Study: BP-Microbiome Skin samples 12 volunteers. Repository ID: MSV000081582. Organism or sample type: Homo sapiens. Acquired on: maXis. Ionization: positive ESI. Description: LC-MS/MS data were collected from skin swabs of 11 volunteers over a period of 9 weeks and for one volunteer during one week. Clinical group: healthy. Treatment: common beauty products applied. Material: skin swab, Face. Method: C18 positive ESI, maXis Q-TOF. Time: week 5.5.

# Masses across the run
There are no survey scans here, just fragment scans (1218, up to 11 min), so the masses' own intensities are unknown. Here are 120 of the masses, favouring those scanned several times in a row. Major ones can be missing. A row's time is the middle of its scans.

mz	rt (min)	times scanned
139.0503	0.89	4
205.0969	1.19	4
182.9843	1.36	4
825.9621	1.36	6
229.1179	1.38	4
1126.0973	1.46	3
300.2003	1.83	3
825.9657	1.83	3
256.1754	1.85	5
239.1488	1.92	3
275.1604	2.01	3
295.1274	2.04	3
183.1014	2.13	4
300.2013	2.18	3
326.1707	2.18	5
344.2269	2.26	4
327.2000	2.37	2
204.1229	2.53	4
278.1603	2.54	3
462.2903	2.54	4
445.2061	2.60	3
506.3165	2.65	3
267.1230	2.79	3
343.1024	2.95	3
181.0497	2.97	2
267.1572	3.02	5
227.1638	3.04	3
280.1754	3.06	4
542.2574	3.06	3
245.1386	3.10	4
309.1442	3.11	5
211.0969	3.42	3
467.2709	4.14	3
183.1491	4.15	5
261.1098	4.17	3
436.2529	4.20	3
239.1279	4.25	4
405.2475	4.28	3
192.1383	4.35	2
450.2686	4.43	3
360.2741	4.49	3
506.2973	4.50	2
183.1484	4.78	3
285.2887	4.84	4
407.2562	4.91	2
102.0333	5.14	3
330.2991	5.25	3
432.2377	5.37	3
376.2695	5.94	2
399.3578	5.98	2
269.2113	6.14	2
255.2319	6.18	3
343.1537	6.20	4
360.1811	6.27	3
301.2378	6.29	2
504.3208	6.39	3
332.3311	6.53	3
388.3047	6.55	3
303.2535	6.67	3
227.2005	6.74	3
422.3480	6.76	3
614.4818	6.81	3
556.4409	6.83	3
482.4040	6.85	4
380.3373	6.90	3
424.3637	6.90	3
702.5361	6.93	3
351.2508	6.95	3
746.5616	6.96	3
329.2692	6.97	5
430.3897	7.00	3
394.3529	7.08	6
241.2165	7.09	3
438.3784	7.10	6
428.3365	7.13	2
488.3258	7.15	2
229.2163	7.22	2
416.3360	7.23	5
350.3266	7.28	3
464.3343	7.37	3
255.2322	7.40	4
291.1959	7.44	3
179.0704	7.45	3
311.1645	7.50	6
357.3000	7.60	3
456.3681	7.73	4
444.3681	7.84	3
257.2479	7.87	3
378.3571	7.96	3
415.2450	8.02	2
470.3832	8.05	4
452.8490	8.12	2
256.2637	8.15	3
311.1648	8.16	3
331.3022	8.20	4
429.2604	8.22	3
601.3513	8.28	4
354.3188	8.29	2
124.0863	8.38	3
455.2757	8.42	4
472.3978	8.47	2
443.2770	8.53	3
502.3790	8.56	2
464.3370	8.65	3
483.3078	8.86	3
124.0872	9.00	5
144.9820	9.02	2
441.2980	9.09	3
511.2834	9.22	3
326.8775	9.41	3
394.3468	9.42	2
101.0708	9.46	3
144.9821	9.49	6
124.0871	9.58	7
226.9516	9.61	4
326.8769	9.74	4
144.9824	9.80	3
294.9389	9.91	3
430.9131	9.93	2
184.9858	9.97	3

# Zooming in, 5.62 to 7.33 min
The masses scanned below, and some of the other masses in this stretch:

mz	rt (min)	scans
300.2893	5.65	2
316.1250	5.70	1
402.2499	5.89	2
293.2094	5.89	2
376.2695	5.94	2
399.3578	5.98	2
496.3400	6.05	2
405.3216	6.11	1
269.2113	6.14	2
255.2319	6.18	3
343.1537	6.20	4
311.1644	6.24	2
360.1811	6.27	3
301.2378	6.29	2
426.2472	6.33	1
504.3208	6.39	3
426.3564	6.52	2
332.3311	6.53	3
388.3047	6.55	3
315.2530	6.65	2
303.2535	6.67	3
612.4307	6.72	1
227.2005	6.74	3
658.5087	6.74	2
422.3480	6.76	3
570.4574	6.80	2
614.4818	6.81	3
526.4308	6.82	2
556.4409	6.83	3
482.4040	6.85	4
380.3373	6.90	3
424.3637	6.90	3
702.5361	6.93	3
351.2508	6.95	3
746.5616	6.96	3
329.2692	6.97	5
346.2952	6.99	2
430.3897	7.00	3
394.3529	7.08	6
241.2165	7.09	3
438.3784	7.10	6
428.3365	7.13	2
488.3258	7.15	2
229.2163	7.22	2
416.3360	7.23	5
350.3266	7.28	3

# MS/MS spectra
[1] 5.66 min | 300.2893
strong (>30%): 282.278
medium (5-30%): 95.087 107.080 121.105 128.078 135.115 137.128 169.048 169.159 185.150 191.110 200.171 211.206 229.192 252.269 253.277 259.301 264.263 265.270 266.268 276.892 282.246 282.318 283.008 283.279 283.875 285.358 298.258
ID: Composition C18H38NO2+; not identified further.
Assigned peaks:
  282.278 C18H36NO+ (H2O lost)
  252.269 C17H34N+ (CH4O2 lost)
  211.206 C14H27O+ (C4H11NO lost)
  169.159 C11H21O+ (C7H17NO lost)
  135.115 C10H15+
  95.087 C7H11+

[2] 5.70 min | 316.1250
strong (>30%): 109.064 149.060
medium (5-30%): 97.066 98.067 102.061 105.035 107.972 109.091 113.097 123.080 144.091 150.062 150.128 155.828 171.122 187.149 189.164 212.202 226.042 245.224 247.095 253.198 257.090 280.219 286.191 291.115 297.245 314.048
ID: Small ions: 150.128 C10H16N+, 97.066 C6H9O+.

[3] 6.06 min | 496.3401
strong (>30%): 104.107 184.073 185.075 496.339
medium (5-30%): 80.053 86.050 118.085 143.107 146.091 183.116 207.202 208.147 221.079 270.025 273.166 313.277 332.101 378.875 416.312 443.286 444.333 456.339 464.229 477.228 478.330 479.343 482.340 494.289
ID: [M+H]+ of LPC 16:0, C24H50NO7P (rule-based lipid annotation).
Assigned peaks:
  496.339 precursor
  478.330 C24H49NO6P+ (H2O lost)
  221.079 C12H13O4+
  184.073 C5H15NO4P+
  143.107 C8H15O2+
  118.085 C5H12NO2+
  104.107 C5H14NO+

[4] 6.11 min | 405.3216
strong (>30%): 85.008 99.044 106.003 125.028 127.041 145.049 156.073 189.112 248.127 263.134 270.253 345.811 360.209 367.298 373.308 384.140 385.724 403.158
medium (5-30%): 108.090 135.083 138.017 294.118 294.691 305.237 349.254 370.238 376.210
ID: Ion formula probably C22H45O6+. Some main peaks are unassigned, so the spectrum may be mixed.

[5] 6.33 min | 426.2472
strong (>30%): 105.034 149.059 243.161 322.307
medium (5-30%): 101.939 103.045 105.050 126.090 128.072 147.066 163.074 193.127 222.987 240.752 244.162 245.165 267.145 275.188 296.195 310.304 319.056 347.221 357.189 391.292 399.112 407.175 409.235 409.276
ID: Small ions: 128.072 C6H10NO2+.

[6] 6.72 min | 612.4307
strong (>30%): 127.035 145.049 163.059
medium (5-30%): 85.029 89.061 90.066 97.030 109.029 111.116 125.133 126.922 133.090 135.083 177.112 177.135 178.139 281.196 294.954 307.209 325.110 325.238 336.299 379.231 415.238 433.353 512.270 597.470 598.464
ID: Ion formula probably C30H62NO11+.
Assigned peaks:
  433.353 C24H49O6+ (C6H13NO5 lost)
  379.231 C18H35O8+
  325.238 C19H33O4+
  325.110 C12H21O10+
  307.209 C15H31O6+
  281.196 C13H29O6+
  177.112 C8H17O4+
  163.059 C6H11O5+
  145.049 C6H9O4+
  125.133 C9H17+
  111.116 C8H15+
  109.029 C6H5O2+
  97.030 C5H5O2+
  89.061 C4H9O2+
  85.029 C4H5O2+

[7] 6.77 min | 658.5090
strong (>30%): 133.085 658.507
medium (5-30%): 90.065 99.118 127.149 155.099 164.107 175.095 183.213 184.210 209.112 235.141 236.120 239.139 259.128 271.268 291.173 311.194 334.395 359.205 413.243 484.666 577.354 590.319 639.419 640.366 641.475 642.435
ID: Ion formula probably C33H72NO11+.

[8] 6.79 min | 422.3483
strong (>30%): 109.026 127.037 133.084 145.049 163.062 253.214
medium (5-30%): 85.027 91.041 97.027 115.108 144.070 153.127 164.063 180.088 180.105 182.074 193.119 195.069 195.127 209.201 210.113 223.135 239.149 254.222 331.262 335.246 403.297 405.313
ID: Ion formula probably C22H48NO6+.

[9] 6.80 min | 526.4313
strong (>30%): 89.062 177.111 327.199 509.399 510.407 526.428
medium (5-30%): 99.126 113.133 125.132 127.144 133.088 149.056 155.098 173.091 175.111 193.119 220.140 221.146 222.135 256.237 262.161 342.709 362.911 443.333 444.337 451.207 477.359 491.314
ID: Ion formula probably C27H60NO8+. This scan alone may not settle the call. Some main peaks are unassigned, so the spectrum may be mixed.

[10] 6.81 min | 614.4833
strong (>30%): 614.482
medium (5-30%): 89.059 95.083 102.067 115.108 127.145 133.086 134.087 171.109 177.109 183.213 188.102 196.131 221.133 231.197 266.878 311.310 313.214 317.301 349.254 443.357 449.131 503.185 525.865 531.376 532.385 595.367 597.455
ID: Composition C31H68NO10+; not identified further. This scan alone may not settle the call.

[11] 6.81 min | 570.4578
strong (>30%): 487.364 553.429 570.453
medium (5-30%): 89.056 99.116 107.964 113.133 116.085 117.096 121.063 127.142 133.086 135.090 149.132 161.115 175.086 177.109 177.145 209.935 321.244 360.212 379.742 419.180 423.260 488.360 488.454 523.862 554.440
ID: Ion formula probably C29H64NO9+. This spectrum alone may not be enough to confirm it. Some main peaks are unassigned, so the spectrum may be mixed.

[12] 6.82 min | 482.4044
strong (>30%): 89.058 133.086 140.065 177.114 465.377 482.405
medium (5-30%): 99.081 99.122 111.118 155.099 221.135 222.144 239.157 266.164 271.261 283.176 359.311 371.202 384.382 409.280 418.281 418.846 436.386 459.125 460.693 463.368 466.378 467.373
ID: Composition C25H56NO7+; not identified further. This scan alone may not settle the call. Some main peaks are unassigned, so the spectrum may be mixed.

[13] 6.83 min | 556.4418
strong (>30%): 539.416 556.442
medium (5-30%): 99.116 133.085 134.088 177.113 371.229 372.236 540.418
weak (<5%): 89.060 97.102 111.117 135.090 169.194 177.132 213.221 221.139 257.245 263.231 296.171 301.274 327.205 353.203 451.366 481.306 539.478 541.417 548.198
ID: [M+NH4]+ of C28H58O9; a weak lead is Octaethylene glycol monododecyl ether, CCCCCCCCCCCCOCCOCCOCCOCCOCCOCCOCCOCCO or something close to it.
Assigned peaks:
  556.442 precursor
  539.416 C28H59O9+ (NH3 lost)
  371.229 C16H35O9+ (C12H27N lost)
  301.274 C18H37O3+
  296.171 C12H26NO7+
  257.245 C16H33O2+
  221.139 C10H21O5+
  213.221 C14H29O+
  177.113 C8H17O4+
  169.194 C12H25+
  133.085 C6H13O3+
  111.117 C8H15+
  99.116 C7H15+
  97.102 C7H13+
  89.060 C4H9O2+

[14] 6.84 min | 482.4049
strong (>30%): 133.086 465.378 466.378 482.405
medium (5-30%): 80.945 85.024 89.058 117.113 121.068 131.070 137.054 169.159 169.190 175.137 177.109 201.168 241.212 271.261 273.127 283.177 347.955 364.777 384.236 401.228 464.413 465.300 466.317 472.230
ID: Composition C25H56NO7+; not identified further. This scan alone may not settle the call. Some main peaks are unassigned, so the spectrum may be mixed.

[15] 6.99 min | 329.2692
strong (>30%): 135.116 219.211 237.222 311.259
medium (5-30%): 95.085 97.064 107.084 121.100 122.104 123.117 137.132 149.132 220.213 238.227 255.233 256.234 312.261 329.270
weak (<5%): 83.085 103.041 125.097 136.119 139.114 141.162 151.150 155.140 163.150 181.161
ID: Composition C19H37O4+; not identified further.
Assigned peaks:
  329.270 precursor
  311.259 C19H35O3+ (H2O lost)
  255.233 C16H31O2+ (C3H6O2 lost)
  237.222 C16H29O+ (C3H8O3 lost)
  219.211 C16H27+
  149.132 C11H17+
  137.132 C10H17+ (C9H20O4 lost)
  135.116 C10H15+
  123.117 C9H15+
  121.100 C9H13+
  107.084 C8H11+
  97.064 C6H9O+
  95.085 C7H11+

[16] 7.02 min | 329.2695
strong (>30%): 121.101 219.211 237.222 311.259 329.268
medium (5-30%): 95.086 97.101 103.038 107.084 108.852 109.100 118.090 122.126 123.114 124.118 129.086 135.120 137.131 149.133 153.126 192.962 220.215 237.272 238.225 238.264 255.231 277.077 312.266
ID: Composition C19H37O4+; not identified further. Class: Glycerolipids.
Assigned peaks:
  329.268 precursor
  311.259 C19H35O3+ (H2O lost)
  255.231 C16H31O2+ (C3H6O2 lost)
  237.222 C16H29O+ (C3H8O3 lost)
  219.211 C16H27+
  153.126 C10H17O+ (C9H20O3 lost)
  149.133 C11H17+
  137.131 C10H17+ (C9H20O4 lost)
  121.101 C9H13+
  109.100 C8H13+
  103.038 C4H7O3+
  97.101 C7H13+
  95.086 C7H11+

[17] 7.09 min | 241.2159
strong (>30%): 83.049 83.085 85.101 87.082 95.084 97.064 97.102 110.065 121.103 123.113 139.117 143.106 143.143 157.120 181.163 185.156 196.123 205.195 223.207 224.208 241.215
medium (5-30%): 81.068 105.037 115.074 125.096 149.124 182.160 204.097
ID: Composition C15H29O2+; not identified further.
Assigned peaks:
  241.215 precursor
  223.207 C15H27O+ (H2O lost)
  205.195 C15H25+ (2 H2O lost)
  143.143 C9H19O+ (C6H10O lost)
  143.106 C8H15O2+ (C7H14 lost)
  125.096 C8H13O+ (C7H16O lost)
  115.074 C6H11O2+ (C9H18 lost)
  97.102 C7H13+ (C8H16O2 lost)
  97.064 C6H9O+ (C9H20O lost)
  95.084 C7H11+ (C8H18O2 lost)
  85.101 C6H13+ (C9H16O2 lost)
  83.085 C6H11+ (C9H18O2 lost)
  83.049 C5H7O+ (C10H22O lost)

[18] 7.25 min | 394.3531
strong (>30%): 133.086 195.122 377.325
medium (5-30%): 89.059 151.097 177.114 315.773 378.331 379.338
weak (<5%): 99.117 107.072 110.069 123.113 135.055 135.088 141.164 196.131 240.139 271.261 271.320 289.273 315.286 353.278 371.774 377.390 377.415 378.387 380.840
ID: Ion C21H48NO5+, likely [M+NH4]+ of C21H44O5; structure open. Class: Organooxygen compounds.
Structure candidates for C21H44O5 [M+NH4]+, most likely first:
  2-[2-[2-(2-tridecoxyethoxy)ethoxy]ethoxy]ethanol, CCCCCCCCCCCCCOCCOCCOCCOCCO 0.24
  2-[2-[2-[2-(11-methyldodecoxy)ethoxy]ethoxy]ethoxy]ethanol, CC(C)CCCCCCCCCCOCCOCCOCCOCCO 0.10
  CCCCCCCCCC(C)CCOCCOCCOCCOCCO (in silico) 0.03
  other 0.63
Assigned peaks:
  377.325 C21H45O5+ (NH3 lost)
  195.122 C8H19O5+ (C13H29N lost)
  151.097 C6H15O4+

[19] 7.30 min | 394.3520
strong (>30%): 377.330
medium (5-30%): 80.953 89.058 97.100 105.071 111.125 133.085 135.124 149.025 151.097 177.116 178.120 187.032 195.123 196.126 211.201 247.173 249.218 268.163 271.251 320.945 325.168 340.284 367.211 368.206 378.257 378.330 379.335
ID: Composition C21H48NO5+; not identified further. This scan alone may not settle the call.

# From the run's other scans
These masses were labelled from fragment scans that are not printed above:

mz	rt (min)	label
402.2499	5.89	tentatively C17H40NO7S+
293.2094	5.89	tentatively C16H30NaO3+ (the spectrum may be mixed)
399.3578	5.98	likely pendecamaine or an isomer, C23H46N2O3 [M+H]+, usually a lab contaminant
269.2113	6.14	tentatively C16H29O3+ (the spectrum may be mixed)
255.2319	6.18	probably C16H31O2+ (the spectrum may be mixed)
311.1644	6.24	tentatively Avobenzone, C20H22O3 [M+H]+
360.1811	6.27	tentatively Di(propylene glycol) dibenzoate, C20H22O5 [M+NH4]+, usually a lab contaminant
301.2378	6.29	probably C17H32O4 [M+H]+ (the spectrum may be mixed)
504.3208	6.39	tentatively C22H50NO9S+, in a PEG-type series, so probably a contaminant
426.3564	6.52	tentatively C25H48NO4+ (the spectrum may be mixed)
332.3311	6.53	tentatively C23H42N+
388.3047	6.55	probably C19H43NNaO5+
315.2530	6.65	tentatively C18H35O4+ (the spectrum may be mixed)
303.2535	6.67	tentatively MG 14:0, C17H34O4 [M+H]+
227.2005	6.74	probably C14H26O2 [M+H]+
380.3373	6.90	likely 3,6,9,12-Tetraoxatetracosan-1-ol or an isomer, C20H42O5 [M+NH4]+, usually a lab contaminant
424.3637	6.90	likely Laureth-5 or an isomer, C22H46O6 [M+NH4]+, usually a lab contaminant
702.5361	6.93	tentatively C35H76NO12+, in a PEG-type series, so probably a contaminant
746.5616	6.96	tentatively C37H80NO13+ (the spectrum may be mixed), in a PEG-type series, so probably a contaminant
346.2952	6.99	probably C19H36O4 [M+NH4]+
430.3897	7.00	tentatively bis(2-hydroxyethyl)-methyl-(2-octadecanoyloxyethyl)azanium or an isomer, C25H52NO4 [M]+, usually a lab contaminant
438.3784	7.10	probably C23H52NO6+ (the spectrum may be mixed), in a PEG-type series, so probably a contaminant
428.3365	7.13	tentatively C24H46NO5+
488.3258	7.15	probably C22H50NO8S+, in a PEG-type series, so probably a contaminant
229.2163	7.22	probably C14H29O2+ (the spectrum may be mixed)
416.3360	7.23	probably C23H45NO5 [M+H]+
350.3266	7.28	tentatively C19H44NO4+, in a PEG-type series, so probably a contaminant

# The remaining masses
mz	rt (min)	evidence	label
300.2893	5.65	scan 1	C18H38NO2+
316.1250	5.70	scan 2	unknown
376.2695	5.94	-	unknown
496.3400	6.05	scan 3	LPC 16:0, C24H50NO7P [M+H]+
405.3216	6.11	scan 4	tentatively C22H45O6+ (the spectrum may be mixed)
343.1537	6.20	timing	probably [M+H]+ of the molecule that gives 360.1811 (tentatively Di(propylene glycol) dibenzoate), usually a lab contaminant
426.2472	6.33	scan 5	unknown
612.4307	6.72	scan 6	tentatively C30H62NO11+
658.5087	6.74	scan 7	tentatively C33H72NO11+, in a PEG-type series, so probably a contaminant
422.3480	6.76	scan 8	tentatively C22H48NO6+
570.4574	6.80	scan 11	tentatively C29H64NO9+ (the spectrum may be mixed), in a PEG-type series, so probably a contaminant
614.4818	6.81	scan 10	probably C31H68NO10+, in a PEG-type series, so probably a contaminant
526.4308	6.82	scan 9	tentatively C27H60NO8+ (the spectrum may be mixed), in a PEG-type series, so probably a contaminant
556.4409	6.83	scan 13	tentatively Octaethylene glycol monododecyl ether or an isomer, C28H58O9 [M+NH4]+, usually a lab contaminant
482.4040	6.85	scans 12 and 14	probably C25H56NO7+ (the spectrum may be mixed), in a PEG-type series, so probably a contaminant
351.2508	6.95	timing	probably [M+Na]+ of the molecule that gives 346.2952 (C19H36O4)
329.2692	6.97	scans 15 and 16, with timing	probably [M+H]+ of the molecule that gives 346.2952 (C19H36O4)
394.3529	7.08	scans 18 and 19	probably C21H44O5 [M+NH4]+, in a PEG-type series, so probably a contaminant
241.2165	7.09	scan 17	C15H29O2+

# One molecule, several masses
- At 6.27 min, 2 masses probably come from one molecule, tentatively Di(propylene glycol) dibenzoate (C20H22O5), usually a lab contaminant: 360.1811 [M+NH4]+ and 343.1537 [M+H]+.
- At 6.99 min, 3 masses probably come from one molecule, C19H36O4: 346.2952 [M+NH4]+, 329.2692 [M+H]+ and 351.2508 [M+Na]+.